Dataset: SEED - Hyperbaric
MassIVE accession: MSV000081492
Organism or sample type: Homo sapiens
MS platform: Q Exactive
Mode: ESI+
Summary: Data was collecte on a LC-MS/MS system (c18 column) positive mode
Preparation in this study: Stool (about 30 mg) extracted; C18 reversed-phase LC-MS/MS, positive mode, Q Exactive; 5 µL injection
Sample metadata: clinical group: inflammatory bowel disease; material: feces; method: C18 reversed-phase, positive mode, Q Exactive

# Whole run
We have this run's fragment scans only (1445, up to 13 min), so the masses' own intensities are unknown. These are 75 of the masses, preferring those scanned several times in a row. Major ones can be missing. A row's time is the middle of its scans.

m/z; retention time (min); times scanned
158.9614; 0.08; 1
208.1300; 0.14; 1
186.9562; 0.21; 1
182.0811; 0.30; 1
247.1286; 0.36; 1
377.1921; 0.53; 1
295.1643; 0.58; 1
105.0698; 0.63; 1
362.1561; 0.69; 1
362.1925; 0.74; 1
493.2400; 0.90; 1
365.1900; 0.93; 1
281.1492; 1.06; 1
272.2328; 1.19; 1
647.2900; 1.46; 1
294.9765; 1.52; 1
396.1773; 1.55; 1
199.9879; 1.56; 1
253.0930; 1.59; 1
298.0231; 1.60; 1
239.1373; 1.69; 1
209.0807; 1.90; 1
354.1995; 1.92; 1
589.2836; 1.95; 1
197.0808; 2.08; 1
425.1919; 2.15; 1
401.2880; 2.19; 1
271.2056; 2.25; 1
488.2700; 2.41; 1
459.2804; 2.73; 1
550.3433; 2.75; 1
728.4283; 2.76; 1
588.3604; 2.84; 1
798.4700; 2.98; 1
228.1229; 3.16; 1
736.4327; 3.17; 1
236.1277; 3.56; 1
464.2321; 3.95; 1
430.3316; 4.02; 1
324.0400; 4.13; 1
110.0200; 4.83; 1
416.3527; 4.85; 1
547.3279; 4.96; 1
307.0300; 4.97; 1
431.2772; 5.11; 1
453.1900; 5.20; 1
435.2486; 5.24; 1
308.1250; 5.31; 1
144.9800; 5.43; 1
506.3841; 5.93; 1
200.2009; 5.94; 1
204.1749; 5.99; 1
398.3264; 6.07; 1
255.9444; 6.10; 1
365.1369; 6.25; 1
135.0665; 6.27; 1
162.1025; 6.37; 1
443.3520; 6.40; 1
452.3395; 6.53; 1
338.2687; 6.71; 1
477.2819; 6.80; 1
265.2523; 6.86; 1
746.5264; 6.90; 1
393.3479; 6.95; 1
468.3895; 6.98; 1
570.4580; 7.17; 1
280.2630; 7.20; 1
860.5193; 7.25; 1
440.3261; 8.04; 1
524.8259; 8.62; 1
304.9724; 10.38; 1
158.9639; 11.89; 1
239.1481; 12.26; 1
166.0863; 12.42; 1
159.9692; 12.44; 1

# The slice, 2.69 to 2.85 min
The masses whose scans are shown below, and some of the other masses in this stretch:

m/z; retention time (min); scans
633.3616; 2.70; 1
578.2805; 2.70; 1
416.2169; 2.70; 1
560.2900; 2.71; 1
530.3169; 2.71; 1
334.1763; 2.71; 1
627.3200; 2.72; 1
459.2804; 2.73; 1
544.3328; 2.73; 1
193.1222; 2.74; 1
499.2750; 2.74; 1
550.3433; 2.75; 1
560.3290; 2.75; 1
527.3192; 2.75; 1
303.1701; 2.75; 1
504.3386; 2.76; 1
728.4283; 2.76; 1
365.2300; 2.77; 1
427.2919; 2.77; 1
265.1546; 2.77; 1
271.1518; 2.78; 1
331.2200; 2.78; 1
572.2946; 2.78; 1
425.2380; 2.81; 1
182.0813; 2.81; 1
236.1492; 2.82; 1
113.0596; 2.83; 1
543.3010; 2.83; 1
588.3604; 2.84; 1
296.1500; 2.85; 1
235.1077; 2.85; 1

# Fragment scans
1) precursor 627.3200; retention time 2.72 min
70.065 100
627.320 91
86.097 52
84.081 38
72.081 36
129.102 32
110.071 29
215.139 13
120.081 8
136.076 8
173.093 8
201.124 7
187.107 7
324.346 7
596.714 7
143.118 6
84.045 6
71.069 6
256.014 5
Small ions: 136.076 C8H10NO+, 129.102 C6H13N2O+, 120.081 C8H10N+, 110.071 C5H8N3+, 86.097 C5H12N+, 84.081 C5H10N+, 84.045 C4H6NO+, 72.081 C4H10N+, 70.065 C4H8N+. Often a marker: 110.071 (histidine immonium), 86.097 (leucine or isoleucine immonium), 84.081 (lysine or pipecolate immonium); isomers are possible.

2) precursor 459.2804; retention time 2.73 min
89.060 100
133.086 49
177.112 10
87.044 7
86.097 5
Best structure, with high confidence: decaethylene glycol, OCCOCCOCCOCCOCCOCCOCCOCCOCCOCCO (C20H42O11, [M+H]+). Estimated probability 0.91.
Peak assignments:
177.112 C8H17O4+ (*CCOCCOCCOCCO)
133.086 C6H13O3+ (*CCOCCOCCO)
89.060 C4H9O2+ (*CCOCCO)
87.044 C4H7O2+
Chance of each structure for C20H42O11 [M+H]+:
decaethylene glycol, OCCOCCOCCOCCOCCOCCOCCOCCOCCOCCO: 91%
other: 9%

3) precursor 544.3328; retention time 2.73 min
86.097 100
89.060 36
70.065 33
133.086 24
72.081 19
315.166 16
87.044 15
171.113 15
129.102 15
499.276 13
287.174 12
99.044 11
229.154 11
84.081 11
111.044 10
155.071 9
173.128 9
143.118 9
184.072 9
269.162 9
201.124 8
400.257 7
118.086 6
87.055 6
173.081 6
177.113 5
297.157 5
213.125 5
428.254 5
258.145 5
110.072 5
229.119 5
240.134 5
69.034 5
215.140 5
Best ion formula, uncertain: C24H50NO12+. A better scan would help confirm this. Estimated probability 0.73.
Peak assignments:
499.276 C22H43O12+ loss of C2H7N
315.166 C12H27O9+
177.113 C8H17O4+
173.081 C8H13O4+
155.071 C8H11O3+
133.086 C6H13O3+
111.044 C6H7O2+
99.044 C5H7O2+
89.060 C4H9O2+
87.044 C4H7O2+
69.034 C4H5O+

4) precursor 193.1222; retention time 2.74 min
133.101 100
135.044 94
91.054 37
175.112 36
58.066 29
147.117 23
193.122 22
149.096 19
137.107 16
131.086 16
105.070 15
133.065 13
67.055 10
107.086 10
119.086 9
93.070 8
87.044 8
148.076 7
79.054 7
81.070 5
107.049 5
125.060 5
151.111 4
The ion is C12H17O2+. Estimated probability 1.00.
Peak assignments:
193.122 C12H17O2+ precursor
175.112 C12H15O+ loss of H2O
151.111 C10H15O+ loss of C2H2O
149.096 C10H13O+ loss of C2H4O
147.117 C11H15+ loss of CH2O2
135.044 C8H7O2+ loss of C4H10
133.101 C10H13+ loss of C2H4O2
133.065 C9H9O+ loss of C3H8O
131.086 C10H11+ loss of C2H6O2
125.060 C7H9O2+ loss of C5H8
119.086 C9H11+ loss of C3H6O2
107.086 C8H11+ loss of C4H6O2
107.049 C7H7O+ loss of C5H10O
105.070 C8H9+ loss of C4H8O2
93.070 C7H9+
91.054 C7H7+
87.044 C4H7O2+
81.070 C6H9+
79.054 C6H7+
67.055 C5H7+

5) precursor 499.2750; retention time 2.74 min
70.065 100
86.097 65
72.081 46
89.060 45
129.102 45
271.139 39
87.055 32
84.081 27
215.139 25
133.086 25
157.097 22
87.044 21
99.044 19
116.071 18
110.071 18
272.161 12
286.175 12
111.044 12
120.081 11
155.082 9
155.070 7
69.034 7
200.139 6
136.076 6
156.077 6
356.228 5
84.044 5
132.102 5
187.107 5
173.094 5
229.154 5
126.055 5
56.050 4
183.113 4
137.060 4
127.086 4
Small ions: 156.077 C6H10N3O2+, 155.082 C7H11N2O2+, 155.070 C8H11O3+, 136.076 C8H10NO+, 133.086 C6H13O3+, 129.102 C6H13N2O+, 120.081 C8H10N+, 116.071 C5H10NO2+, 111.044 C6H7O2+, 110.071 C5H8N3+, 99.044 C5H7O2+, 89.060 C4H9O2+, 87.055 C3H7N2O+, 87.044 C4H7O2+, 86.097 C5H12N+, 84.081 C5H10N+, 84.044 C4H6NO+, 72.081 C4H10N+, 70.065 C4H8N+, 69.034 C4H5O+. Often a marker: 133.086 (polyethylene glycol unit), 110.071 (histidine immonium), 89.060 (polyethylene glycol unit); isomers are possible.

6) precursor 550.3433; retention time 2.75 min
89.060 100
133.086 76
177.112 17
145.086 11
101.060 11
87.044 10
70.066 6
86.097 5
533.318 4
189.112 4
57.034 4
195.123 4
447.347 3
[M+NH4]+ of C23H48O13; a weak lead is OCCOCCOCCOCC(COCCOCCO)(COCCOCCO)COCCOCCO or something close to it. Estimated probability 0.51.
Peak assignments:
533.318 C23H49O13+ loss of NH3
189.112 C9H17O4+
177.112 C8H17O4+
145.086 C7H13O3+
133.086 C6H13O3+
101.060 C5H9O2+
89.060 C4H9O2+
87.044 C4H7O2+

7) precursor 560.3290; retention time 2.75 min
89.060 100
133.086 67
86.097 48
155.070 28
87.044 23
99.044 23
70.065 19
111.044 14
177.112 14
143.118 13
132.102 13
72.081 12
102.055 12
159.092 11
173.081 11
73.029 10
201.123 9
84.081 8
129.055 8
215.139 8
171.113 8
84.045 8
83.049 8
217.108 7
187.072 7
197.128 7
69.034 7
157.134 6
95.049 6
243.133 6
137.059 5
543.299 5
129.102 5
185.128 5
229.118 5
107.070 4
Best ion formula, uncertain: C24H50NO13+. A better scan would help confirm this. Estimated probability 0.68.
Peak assignments:
543.299 C24H47O13+ loss of NH3
217.108 C10H17O5+
177.112 C8H17O4+
173.081 C8H13O4+
155.070 C8H11O3+
137.059 C8H9O2+
133.086 C6H13O3+
129.055 C6H9O3+
111.044 C6H7O2+
107.070 C4H11O3+
99.044 C5H7O2+
95.049 C6H7O+
89.060 C4H9O2+
87.044 C4H7O2+
83.049 C5H7O+
73.029 C3H5O2+
69.034 C4H5O+

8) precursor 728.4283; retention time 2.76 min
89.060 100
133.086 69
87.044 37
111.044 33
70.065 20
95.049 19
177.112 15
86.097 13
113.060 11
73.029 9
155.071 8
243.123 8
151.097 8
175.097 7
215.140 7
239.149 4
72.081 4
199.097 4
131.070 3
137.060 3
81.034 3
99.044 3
Small ions: 155.071 C8H11O3+, 133.086 C6H13O3+, 113.060 C6H9O2+, 111.044 C6H7O2+, 95.049 C6H7O+, 89.060 C4H9O2+, 87.044 C4H7O2+, 86.097 C5H12N+, 73.029 C3H5O2+, 70.065 C4H8N+. Often a marker: 133.086 (polyethylene glycol unit), 89.060 (polyethylene glycol unit), 70.065 (proline immonium); isomers are possible.

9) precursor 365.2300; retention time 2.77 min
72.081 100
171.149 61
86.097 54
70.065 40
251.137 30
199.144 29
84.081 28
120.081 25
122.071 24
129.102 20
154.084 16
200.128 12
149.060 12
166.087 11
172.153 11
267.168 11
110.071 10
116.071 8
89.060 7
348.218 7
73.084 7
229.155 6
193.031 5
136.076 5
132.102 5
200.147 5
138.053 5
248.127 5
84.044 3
Small ions: 171.149 C9H19N2O+, 136.076 C8H10NO+, 132.102 C6H14NO2+, 129.102 C6H13N2O+, 120.081 C8H10N+, 116.071 C5H10NO2+, 110.071 C5H8N3+, 89.060 C4H9O2+, 86.097 C5H12N+, 84.081 C5H10N+, 72.081 C4H10N+, 70.065 C4H8N+. Often a marker: 120.081 (phenylalanine immonium), 86.097 (leucine or isoleucine immonium), 84.081 (lysine or pipecolate immonium); isomers are possible.

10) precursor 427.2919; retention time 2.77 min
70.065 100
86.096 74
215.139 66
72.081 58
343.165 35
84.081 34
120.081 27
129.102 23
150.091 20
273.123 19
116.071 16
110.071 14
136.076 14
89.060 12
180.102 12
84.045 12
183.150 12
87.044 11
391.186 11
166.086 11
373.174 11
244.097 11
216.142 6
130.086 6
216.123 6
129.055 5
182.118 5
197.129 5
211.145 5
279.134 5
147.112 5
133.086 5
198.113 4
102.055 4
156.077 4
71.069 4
C21H39N4O5+; most likely C21H38N4O5 as [M+H]+. No structure assigned. Estimated probability 0.94.
Peak assignments:
216.123 C10H18NO4+
215.139 C10H19N2O3+
211.145 C11H19N2O2+
198.113 C10H16NO3+
197.129 C10H17N2O2+
183.150 C10H19N2O+
182.118 C10H16NO2+
180.102 C10H14NO2+
166.086 C9H12NO2+
156.077 C6H10N3O2+
150.091 C9H12NO+
147.112 C6H15N2O2+
136.076 C8H10NO+
130.086 C6H12NO2+
129.102 C6H13N2O+
129.055 C6H9O3+
120.081 C8H10N+
116.071 C5H10NO2+
110.071 C5H8N3+
102.055 C4H8NO2+
87.044 C4H7O2+
86.096 C5H12N+
84.081 C5H10N+
84.045 C4H6NO+
72.081 C4H10N+
70.065 C4H8N+

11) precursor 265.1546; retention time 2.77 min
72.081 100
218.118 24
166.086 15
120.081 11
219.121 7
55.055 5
Likely Valylphenylalanine, CC(C)C(N)C(=O)NC(Cc1ccccc1)C(=O)O or a close isomer (C14H20N2O3, [M+H]+). Estimated probability 0.75. Class: Carboxylic acids and derivatives.
Peak assignments:
218.118 C13H16NO2+ loss of CH5NO
166.086 C9H12NO2+ loss of C5H9NO
120.081 C8H10N+
72.081 C4H10N+
55.055 C4H7+

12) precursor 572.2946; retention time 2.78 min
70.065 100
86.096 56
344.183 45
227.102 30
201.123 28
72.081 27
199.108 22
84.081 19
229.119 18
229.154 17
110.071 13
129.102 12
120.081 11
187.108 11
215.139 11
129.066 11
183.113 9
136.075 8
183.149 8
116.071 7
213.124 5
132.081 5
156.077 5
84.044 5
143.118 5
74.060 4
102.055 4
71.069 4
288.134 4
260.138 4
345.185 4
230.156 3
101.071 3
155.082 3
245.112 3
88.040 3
C25H42N5O10+; most likely C25H41N5O10 as [M+H]+. No structure assigned. Estimated probability 0.96.
Peak assignments:
344.183 C15H26N3O6+
288.134 C15H18N3O3+
260.138 C14H18N3O2+
229.154 C11H21N2O3+
229.119 C10H17N2O4+
227.102 C10H15N2O4+
215.139 C10H19N2O3+
213.124 C10H17N2O3+
201.123 C9H17N2O3+
199.108 C9H15N2O3+
187.108 C8H15N2O3+
183.149 C10H19N2O+
183.113 C9H15N2O2+
156.077 C6H10N3O2+
143.118 C7H15N2O+
136.075 C8H10NO+
132.081 C9H10N+
129.102 C6H13N2O+
129.066 C5H9N2O2+
120.081 C8H10N+
116.071 C5H10NO2+
110.071 C5H8N3+
102.055 C4H8NO2+
86.096 C5H12N+
84.081 C5H10N+
84.044 C4H6NO+
74.060 C3H8NO+
72.081 C4H10N+
70.065 C4H8N+

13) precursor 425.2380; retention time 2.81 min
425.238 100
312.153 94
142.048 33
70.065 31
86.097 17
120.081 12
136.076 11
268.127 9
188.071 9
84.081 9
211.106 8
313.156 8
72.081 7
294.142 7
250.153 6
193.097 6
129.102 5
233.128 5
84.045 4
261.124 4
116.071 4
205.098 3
Best ion formula, uncertain: C18H34N4NaO6+. Estimated probability 0.51.
Peak assignments:
425.238 C18H34N4NaO6+ precursor
312.153 C12H23N3NaO5+
294.142 C12H21N3NaO4+
268.127 C10H19N3NaO4+
250.153 C11H21N3NaO2+
233.128 C13H17N2O2+
211.106 C8H16N2NaO3+
193.097 C10H13N2O2+
188.071 C11H10NO2+
142.048 C4H9NNaO3+
136.076 C8H10NO+
129.102 C6H13N2O+
120.081 C8H10N+
86.097 C5H12N+
84.081 C5H10N+
84.045 C4H6NO+
72.081 C4H10N+
70.065 C4H8N+

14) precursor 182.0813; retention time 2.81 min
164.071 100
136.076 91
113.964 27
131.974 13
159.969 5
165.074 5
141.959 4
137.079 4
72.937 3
The ion is C9H12NO3+. Possibly formed in the source. Estimated probability 0.99.
Peak assignments:
164.071 C9H10NO2+ loss of H2O
136.076 C8H10NO+ loss of CH2O2

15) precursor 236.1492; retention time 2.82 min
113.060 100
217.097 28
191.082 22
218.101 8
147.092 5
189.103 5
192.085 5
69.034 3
Best ion formula, uncertain: C10H22NO5+. Estimated probability 0.66.
Peak assignments:
113.060 C6H9O2+
Chance of each structure for C10H18O5 [M+NH4]+:
2-[2-(2-hydroxyethoxy)ethoxy]ethyl 2-methylprop-2-enoate, C=C(C)C(=O)OCCOCCOCCO: 38%
other: 62%

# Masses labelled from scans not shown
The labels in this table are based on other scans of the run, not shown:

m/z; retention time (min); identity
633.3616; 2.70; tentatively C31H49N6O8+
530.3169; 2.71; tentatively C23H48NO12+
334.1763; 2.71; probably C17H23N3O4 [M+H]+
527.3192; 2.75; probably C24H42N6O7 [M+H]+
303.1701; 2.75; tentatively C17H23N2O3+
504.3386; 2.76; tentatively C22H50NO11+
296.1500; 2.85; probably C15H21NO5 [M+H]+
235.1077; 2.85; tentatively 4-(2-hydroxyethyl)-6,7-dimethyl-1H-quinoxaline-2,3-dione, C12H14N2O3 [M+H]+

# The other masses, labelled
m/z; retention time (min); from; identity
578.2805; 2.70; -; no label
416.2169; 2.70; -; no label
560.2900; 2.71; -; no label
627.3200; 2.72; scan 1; no label
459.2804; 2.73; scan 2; decaethylene glycol, C20H42O11 [M+H]+, usually a lab contaminant
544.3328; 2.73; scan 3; tentatively C24H50NO12+, in a PEG-type series, so probably a contaminant
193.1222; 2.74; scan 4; C12H17O2+
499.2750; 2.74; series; probably a PEG-type polymer or detergent, in a series with steps of C2H4O
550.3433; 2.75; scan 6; tentatively OCCOCCOCCOCC(COCCOCCO)(COCCOCCO)COCCOCCO or an isomer, C23H48O13 [M+NH4]+, usually a lab contaminant
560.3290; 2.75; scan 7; tentatively C24H50NO13+, in a PEG-type series, so probably a contaminant
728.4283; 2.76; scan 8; no label
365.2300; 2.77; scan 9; no label
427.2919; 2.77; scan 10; probably C21H38N4O5 [M+H]+
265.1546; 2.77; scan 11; likely Valylphenylalanine or an isomer, C14H20N2O3 [M+H]+
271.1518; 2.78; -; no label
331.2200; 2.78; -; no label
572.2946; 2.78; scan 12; probably C25H41N5O10 [M+H]+
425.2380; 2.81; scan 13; tentatively C18H34N4NaO6+
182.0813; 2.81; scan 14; C9H12NO3+
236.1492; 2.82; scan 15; tentatively C10H22NO5+
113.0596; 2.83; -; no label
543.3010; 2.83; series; probably a PEG-type polymer or detergent, in a series with steps of C2H4O
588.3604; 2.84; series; probably a PEG-type polymer or detergent, in a series with steps of C2H4O